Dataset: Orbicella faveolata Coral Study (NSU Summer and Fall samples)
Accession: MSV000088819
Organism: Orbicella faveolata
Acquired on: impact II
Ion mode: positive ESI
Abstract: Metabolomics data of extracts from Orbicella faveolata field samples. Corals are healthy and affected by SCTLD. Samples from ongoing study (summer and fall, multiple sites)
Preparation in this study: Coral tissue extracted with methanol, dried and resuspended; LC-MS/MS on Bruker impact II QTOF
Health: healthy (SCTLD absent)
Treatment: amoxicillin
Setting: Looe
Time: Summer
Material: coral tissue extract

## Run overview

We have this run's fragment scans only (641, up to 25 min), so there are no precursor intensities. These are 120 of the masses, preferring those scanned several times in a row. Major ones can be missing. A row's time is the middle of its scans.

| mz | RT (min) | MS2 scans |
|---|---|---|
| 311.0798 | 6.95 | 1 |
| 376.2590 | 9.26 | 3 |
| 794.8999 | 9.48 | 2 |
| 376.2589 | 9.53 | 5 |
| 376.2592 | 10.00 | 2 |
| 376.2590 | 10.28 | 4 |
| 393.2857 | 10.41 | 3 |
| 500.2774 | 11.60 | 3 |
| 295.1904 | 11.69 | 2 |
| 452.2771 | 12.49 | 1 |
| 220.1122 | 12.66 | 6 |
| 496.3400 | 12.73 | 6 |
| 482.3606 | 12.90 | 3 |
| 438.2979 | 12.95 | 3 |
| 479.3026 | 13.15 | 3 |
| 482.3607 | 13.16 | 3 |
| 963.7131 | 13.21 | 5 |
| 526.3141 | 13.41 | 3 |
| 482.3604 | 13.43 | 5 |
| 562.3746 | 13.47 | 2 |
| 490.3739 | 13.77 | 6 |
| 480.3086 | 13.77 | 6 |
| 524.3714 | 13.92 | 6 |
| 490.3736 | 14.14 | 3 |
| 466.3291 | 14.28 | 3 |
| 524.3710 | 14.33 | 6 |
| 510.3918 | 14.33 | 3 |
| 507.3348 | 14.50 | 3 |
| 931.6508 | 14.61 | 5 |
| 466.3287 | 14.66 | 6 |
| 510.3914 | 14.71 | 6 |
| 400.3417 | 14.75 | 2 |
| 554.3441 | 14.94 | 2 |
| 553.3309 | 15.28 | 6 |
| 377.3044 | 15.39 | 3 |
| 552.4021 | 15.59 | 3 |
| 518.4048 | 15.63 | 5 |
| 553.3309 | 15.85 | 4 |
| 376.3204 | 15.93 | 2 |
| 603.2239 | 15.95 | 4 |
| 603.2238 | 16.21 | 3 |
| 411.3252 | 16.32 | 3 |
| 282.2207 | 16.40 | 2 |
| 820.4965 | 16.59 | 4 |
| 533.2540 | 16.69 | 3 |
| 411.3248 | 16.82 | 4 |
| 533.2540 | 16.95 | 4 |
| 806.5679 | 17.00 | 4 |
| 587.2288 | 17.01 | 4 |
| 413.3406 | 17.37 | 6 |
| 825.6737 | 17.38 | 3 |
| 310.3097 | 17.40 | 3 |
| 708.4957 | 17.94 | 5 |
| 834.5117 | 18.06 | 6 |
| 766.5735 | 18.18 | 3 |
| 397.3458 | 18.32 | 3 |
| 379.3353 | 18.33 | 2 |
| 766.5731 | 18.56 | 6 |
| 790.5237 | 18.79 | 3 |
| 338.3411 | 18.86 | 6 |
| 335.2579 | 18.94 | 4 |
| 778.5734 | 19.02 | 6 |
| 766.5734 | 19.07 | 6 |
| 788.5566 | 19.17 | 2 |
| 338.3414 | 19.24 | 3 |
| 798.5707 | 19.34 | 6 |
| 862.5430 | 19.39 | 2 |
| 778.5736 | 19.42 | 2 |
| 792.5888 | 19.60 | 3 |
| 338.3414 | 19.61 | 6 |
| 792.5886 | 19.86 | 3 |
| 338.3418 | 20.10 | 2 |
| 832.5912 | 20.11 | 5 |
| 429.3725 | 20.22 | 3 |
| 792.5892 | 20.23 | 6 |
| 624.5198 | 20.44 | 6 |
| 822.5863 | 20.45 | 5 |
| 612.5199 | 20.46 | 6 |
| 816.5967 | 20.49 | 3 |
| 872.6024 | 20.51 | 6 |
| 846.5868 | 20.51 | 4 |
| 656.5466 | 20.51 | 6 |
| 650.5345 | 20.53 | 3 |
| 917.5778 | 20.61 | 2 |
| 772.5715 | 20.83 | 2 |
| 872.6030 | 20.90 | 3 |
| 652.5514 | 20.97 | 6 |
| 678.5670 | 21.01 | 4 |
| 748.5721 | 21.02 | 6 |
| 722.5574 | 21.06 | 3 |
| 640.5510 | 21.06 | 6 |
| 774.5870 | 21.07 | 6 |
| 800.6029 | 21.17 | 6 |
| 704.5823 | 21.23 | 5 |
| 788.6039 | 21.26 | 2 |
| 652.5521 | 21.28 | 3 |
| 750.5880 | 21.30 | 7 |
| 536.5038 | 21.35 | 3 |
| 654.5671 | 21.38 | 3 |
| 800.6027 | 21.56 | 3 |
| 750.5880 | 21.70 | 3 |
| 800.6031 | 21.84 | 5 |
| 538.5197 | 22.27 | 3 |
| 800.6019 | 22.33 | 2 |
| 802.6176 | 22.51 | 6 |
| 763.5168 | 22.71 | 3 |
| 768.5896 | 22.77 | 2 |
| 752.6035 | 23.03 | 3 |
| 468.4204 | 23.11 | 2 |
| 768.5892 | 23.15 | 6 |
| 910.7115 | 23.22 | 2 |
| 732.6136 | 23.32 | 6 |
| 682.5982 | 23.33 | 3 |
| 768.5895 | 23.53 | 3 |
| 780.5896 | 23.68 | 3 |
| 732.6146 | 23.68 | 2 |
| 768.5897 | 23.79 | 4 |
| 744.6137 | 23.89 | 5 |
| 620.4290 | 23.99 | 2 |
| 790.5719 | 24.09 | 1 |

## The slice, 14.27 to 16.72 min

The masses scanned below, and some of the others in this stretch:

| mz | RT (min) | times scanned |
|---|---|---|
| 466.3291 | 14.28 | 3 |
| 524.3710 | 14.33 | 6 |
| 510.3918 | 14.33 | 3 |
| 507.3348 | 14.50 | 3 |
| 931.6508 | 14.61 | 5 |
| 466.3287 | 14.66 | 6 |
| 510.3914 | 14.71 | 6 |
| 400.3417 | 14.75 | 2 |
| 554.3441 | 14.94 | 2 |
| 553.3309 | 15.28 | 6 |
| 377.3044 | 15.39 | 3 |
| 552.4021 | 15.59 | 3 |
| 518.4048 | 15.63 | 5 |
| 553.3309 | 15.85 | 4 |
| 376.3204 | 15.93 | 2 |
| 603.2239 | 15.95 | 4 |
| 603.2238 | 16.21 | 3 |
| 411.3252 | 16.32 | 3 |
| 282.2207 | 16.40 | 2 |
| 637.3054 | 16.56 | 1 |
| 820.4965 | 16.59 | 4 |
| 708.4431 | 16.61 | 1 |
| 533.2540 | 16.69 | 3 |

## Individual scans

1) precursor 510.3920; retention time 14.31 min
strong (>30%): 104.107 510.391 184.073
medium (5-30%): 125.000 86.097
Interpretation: Probably LPC O-18:0, C26H56NO6P, as [M+H]+. (p = 0.77).
Peak formulas, by exact mass:
- 510.391: precursor
- 125.000: C2H6O4P+
- 104.107: C5H14NO+
- 86.097: C5H12N+

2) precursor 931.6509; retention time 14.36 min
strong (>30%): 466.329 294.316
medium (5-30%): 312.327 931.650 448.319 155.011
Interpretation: Best ion formula, uncertain: C46H97N2O12P2+. (p = 0.80).
Peak formulas, by exact mass:
- 931.650: precursor
- 466.329: C23H49NO6P+
- 448.319: C23H47NO5P+
- 312.327: C20H42NO+
- 294.316: C20H40N+
- 155.011: C3H8O5P+

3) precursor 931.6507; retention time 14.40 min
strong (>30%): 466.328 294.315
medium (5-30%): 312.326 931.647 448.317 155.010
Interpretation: Best ion formula, uncertain: C46H97N2O12P2+.

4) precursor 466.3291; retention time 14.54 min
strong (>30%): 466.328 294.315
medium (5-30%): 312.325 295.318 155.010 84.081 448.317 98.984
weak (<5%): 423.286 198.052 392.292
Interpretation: The ion is C23H49NO6P+.

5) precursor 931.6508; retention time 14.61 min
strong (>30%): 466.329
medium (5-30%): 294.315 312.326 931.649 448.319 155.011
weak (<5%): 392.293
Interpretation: Best ion formula, uncertain: C46H97N2O12P2+. (p = 0.80).
Peak formulas, by exact mass:
- 931.649: precursor
- 466.329: C23H49NO6P+
- 448.319: C23H47NO5P+
- 312.326: C20H42NO+
- 294.315: C20H40N+
- 155.011: C3H8O5P+

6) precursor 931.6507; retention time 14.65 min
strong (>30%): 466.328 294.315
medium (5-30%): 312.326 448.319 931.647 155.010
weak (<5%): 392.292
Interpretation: Best ion formula, uncertain: C46H97N2O12P2+. (p = 0.55).
Peak formulas, by exact mass:
- 931.647: precursor
- 466.328: C27H46O6+•
- 448.319: C23H47NO5P+
- 392.292: C20H43NO4P+
- 312.326: C20H42NO+
- 155.010: C3H8O5P+

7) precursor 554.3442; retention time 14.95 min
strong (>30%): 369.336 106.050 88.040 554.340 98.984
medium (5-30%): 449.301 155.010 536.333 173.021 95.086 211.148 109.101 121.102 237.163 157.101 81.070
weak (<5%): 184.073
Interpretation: Probably LPS 20:0, C26H52NO9P, as [M+H]+. This scan alone may not settle the call. (p = 0.87).
Peak formulas, by exact mass:
- 554.340: precursor
- 369.336: C23H45O3+
- 211.148: C16H19+
- 173.021: C3H10O6P+
- 157.101: C12H13+
- 155.010: C3H8O5P+
- 121.102: C9H13+
- 109.101: C8H13+
- 106.050: C3H8NO3+
- 98.984: H4O4P+
- 95.086: C7H11+
- 88.040: C3H6NO2+
- 81.070: C6H9+

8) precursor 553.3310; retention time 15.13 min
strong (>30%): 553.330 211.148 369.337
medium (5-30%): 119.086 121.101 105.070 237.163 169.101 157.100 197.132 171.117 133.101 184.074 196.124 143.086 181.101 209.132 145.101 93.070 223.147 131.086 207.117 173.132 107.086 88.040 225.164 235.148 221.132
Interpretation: Low-mass fragments fit 173.132 C13H17+, 171.117 C13H15+, 169.101 C13H13+, 145.101 C11H13+, 143.086 C11H11+, 133.101 C10H13+, 131.086 C10H11+, 121.101 C9H13+, 119.086 C9H11+, 107.086 C8H11+, 105.070 C8H9+, 93.070 C7H9+, 88.040 C3H6NO2+.

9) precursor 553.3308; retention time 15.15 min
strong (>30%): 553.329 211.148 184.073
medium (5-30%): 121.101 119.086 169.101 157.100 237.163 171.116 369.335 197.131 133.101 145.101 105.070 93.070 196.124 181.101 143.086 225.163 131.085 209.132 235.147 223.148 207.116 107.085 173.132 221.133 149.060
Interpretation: Low-mass fragments fit 169.101 C13H13+, 145.101 C11H13+, 143.086 C11H11+, 133.101 C10H13+, 131.085 C10H11+, 121.101 C9H13+, 119.086 C9H11+, 107.085 C8H11+, 105.070 C8H9+, 93.070 C7H9+.

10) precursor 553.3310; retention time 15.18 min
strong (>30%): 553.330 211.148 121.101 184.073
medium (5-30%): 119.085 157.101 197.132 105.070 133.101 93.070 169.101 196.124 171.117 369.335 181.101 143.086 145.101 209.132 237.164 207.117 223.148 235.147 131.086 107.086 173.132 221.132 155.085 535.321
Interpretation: Mass differences fit H2O to 535.321. Low-mass fragments fit 173.132 C13H17+, 171.117 C13H15+, 169.101 C13H13+, 157.101 C12H13+, 155.085 C12H11+, 145.101 C11H13+, 143.086 C11H11+, 133.101 C10H13+, 131.086 C10H11+, 121.101 C9H13+, 119.085 C9H11+, 107.086 C8H11+, 105.070 C8H9+, 93.070 C7H9+.

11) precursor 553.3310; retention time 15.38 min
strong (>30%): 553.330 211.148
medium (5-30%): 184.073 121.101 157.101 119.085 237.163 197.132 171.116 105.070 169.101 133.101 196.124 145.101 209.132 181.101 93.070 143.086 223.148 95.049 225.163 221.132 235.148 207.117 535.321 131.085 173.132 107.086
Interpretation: Mass differences fit H2O to 535.321. Low-mass fragments fit 169.101 C13H13+, 145.101 C11H13+, 143.086 C11H11+, 133.101 C10H13+, 131.085 C10H11+, 121.101 C9H13+, 119.085 C9H11+, 107.086 C8H11+, 105.070 C8H9+, 95.049 C6H7O+, 93.070 C7H9+.

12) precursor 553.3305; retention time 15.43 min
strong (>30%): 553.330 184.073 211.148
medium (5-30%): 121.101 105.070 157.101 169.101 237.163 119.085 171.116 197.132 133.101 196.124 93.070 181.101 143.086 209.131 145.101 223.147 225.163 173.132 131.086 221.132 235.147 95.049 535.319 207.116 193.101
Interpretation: Low-mass fragments fit 145.101 C11H13+, 143.086 C11H11+, 133.101 C10H13+, 131.086 C10H11+, 121.101 C9H13+, 119.085 C9H11+, 105.070 C8H9+, 95.049 C6H7O+, 93.070 C7H9+.

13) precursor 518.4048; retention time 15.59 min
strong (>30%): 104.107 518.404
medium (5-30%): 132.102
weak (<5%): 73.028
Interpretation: Best ion formula, uncertain: C28H56NO7+. (p = 0.69).
Peak formulas, by exact mass:
- 518.404: precursor
- 132.102: C6H14NO2+
- 104.107: C5H14NO+
Candidates for C28H55NO7 [M+H]+, with the chance of each:
- 0.33 LDGCC 18:0, CCCCCCCCCCCCCCCCCC(=O)OCC(O)COC(OCC[N+](C)(C)C)C(=O)[O-]
- 0.67 something else

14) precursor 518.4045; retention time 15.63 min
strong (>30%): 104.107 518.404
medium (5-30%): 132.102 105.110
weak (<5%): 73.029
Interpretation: Best ion formula, uncertain: C28H56NO7+. (p = 0.69).
Peak formulas, by exact mass:
- 518.404: precursor
- 132.102: C6H14NO2+
- 104.107: C5H14NO+
Candidates for C28H55NO7 [M+H]+, with the chance of each:
- 0.33 LDGCC 18:0, CCCCCCCCCCCCCCCCCC(=O)OCC(O)COC(OCC[N+](C)(C)C)C(=O)[O-]
- 0.67 something else

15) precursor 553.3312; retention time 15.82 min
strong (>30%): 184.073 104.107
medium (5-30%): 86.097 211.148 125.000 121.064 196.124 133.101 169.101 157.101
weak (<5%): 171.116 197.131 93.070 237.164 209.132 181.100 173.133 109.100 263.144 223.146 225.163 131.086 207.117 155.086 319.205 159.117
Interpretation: Low-mass fragments fit 169.101 C13H13+, 157.101 C12H13+, 104.107 C5H14NO+, 86.097 C5H12N+.

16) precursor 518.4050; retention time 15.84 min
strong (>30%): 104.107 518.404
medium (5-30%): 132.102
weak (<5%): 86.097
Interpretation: Tentatively LDGCC 18:0, CCCCCCCCCCCCCCCCCC(=O)OCC(O)COC(OCC[N+](C)(C)C)C(=O)[O-] or a related isomer (C28H55NO7, [M+H]+). (p = 0.61).
Peak formulas, by exact mass:
- 518.404: precursor
- 132.102: C6H14NO2+
- 104.107: C5H14NO+
- 86.097: C5H12N+

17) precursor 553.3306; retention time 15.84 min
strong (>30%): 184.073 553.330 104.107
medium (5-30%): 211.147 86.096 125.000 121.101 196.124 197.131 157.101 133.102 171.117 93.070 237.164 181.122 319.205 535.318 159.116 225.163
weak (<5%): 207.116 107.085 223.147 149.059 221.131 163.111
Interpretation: Low-mass fragments fit 171.117 C13H15+, 157.101 C12H13+, 133.102 C10H13+, 121.101 C9H13+, 104.107 C5H14NO+, 93.070 C7H9+, 86.096 C5H12N+.

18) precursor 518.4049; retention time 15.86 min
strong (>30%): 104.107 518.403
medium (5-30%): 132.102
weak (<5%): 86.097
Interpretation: Tentatively LDGCC 18:0, CCCCCCCCCCCCCCCCCC(=O)OCC(O)COC(OCC[N+](C)(C)C)C(=O)[O-] or a related isomer (C28H55NO7, [M+H]+). (p = 0.61).
Peak formulas, by exact mass:
- 518.403: precursor
- 132.102: C6H14NO2+
- 104.107: C5H14NO+

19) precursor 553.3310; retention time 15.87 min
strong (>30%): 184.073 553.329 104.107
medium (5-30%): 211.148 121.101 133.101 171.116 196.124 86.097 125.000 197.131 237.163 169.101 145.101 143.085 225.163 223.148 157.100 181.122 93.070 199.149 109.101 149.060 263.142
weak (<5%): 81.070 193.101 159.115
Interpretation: Low-mass fragments fit 169.101 C13H13+, 143.085 C11H11+, 133.101 C10H13+, 104.107 C5H14NO+, 93.070 C7H9+, 86.097 C5H12N+.

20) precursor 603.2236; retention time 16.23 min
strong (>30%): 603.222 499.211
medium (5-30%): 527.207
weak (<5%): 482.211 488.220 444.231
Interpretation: Candidate ion formulas, none certain: C34H35O10+ 0.18.

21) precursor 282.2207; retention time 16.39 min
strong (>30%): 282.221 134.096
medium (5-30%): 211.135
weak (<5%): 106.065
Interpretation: Tentatively N-phenyl-4-(2,4,4-trimethylpentan-2-yl)aniline, CC(C)(C)CC(C)(C)c1ccc(Nc2ccccc2)cc1 (C20H27N, [M+H]+). (p = 0.57). Class: Benzene and substituted derivatives.
Peak formulas, by exact mass:
- 282.221: precursor
- 134.096: C9H12N+
Candidates for C20H27N [M+H]+, with the chance of each:
- 0.57 N-phenyl-4-(2,4,4-trimethylpentan-2-yl)aniline, CC(C)(C)CC(C)(C)c1ccc(Nc2ccccc2)cc1
- 0.10 DBDPA, CC(C)(C)c1ccc(Nc2ccc(C(C)(C)C)cc2)cc1
- 0.06 4-(2-methylheptan-2-yl)-N-phenylaniline, CCCCCC(C)(C)c1ccc(Nc2ccccc2)cc1
- 0.27 something else

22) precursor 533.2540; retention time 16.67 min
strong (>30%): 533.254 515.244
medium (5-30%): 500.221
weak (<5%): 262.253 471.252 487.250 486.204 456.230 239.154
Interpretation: Likely formula C33H32N4O3 ([M+H]+, ion C33H33N4O3+). (p = 0.80). Class: Tetrapyrroles and derivatives.
Peak formulas, by exact mass:
- 533.254: precursor
- 515.244: C33H31N4O2+ (H2O lost)
- 500.221: C32H28N4O2+•
- 487.250: C32H31N4O+ (CH2O2 lost)

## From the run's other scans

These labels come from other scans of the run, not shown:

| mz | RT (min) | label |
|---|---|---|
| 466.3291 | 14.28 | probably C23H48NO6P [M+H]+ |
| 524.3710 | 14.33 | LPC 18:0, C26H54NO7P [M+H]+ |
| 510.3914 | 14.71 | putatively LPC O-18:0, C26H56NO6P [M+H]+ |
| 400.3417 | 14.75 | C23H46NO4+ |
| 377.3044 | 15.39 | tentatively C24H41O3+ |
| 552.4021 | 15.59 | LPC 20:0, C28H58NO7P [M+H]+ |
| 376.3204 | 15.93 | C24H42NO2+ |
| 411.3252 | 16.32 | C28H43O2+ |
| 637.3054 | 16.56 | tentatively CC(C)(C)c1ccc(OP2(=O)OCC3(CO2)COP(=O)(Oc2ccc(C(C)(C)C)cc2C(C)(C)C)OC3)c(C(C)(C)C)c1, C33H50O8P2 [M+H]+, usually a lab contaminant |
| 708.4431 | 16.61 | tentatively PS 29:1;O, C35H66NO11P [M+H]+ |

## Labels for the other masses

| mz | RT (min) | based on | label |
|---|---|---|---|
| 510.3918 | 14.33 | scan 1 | likely LPC O-18:0, C26H56NO6P [M+H]+ |
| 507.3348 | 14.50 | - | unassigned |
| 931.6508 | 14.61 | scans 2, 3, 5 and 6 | tentatively C46H97N2O12P2+ |
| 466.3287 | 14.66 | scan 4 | probably C23H49NO6P+ |
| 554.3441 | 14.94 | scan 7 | likely LPS 20:0, C26H52NO9P [M+H]+ |
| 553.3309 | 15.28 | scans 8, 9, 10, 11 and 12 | unassigned |
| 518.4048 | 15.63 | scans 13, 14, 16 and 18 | tentatively LDGCC 18:0 or an isomer, C28H55NO7 [M+H]+ |
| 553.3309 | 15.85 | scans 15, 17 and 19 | unassigned |
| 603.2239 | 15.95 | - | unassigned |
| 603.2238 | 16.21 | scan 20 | unassigned |
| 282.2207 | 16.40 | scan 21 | tentatively N-phenyl-4-(2,4,4-trimethylpentan-2-yl)aniline, C20H27N [M+H]+, usually a lab contaminant |
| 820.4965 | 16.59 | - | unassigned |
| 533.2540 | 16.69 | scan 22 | probably C33H32N4O3 [M+H]+ |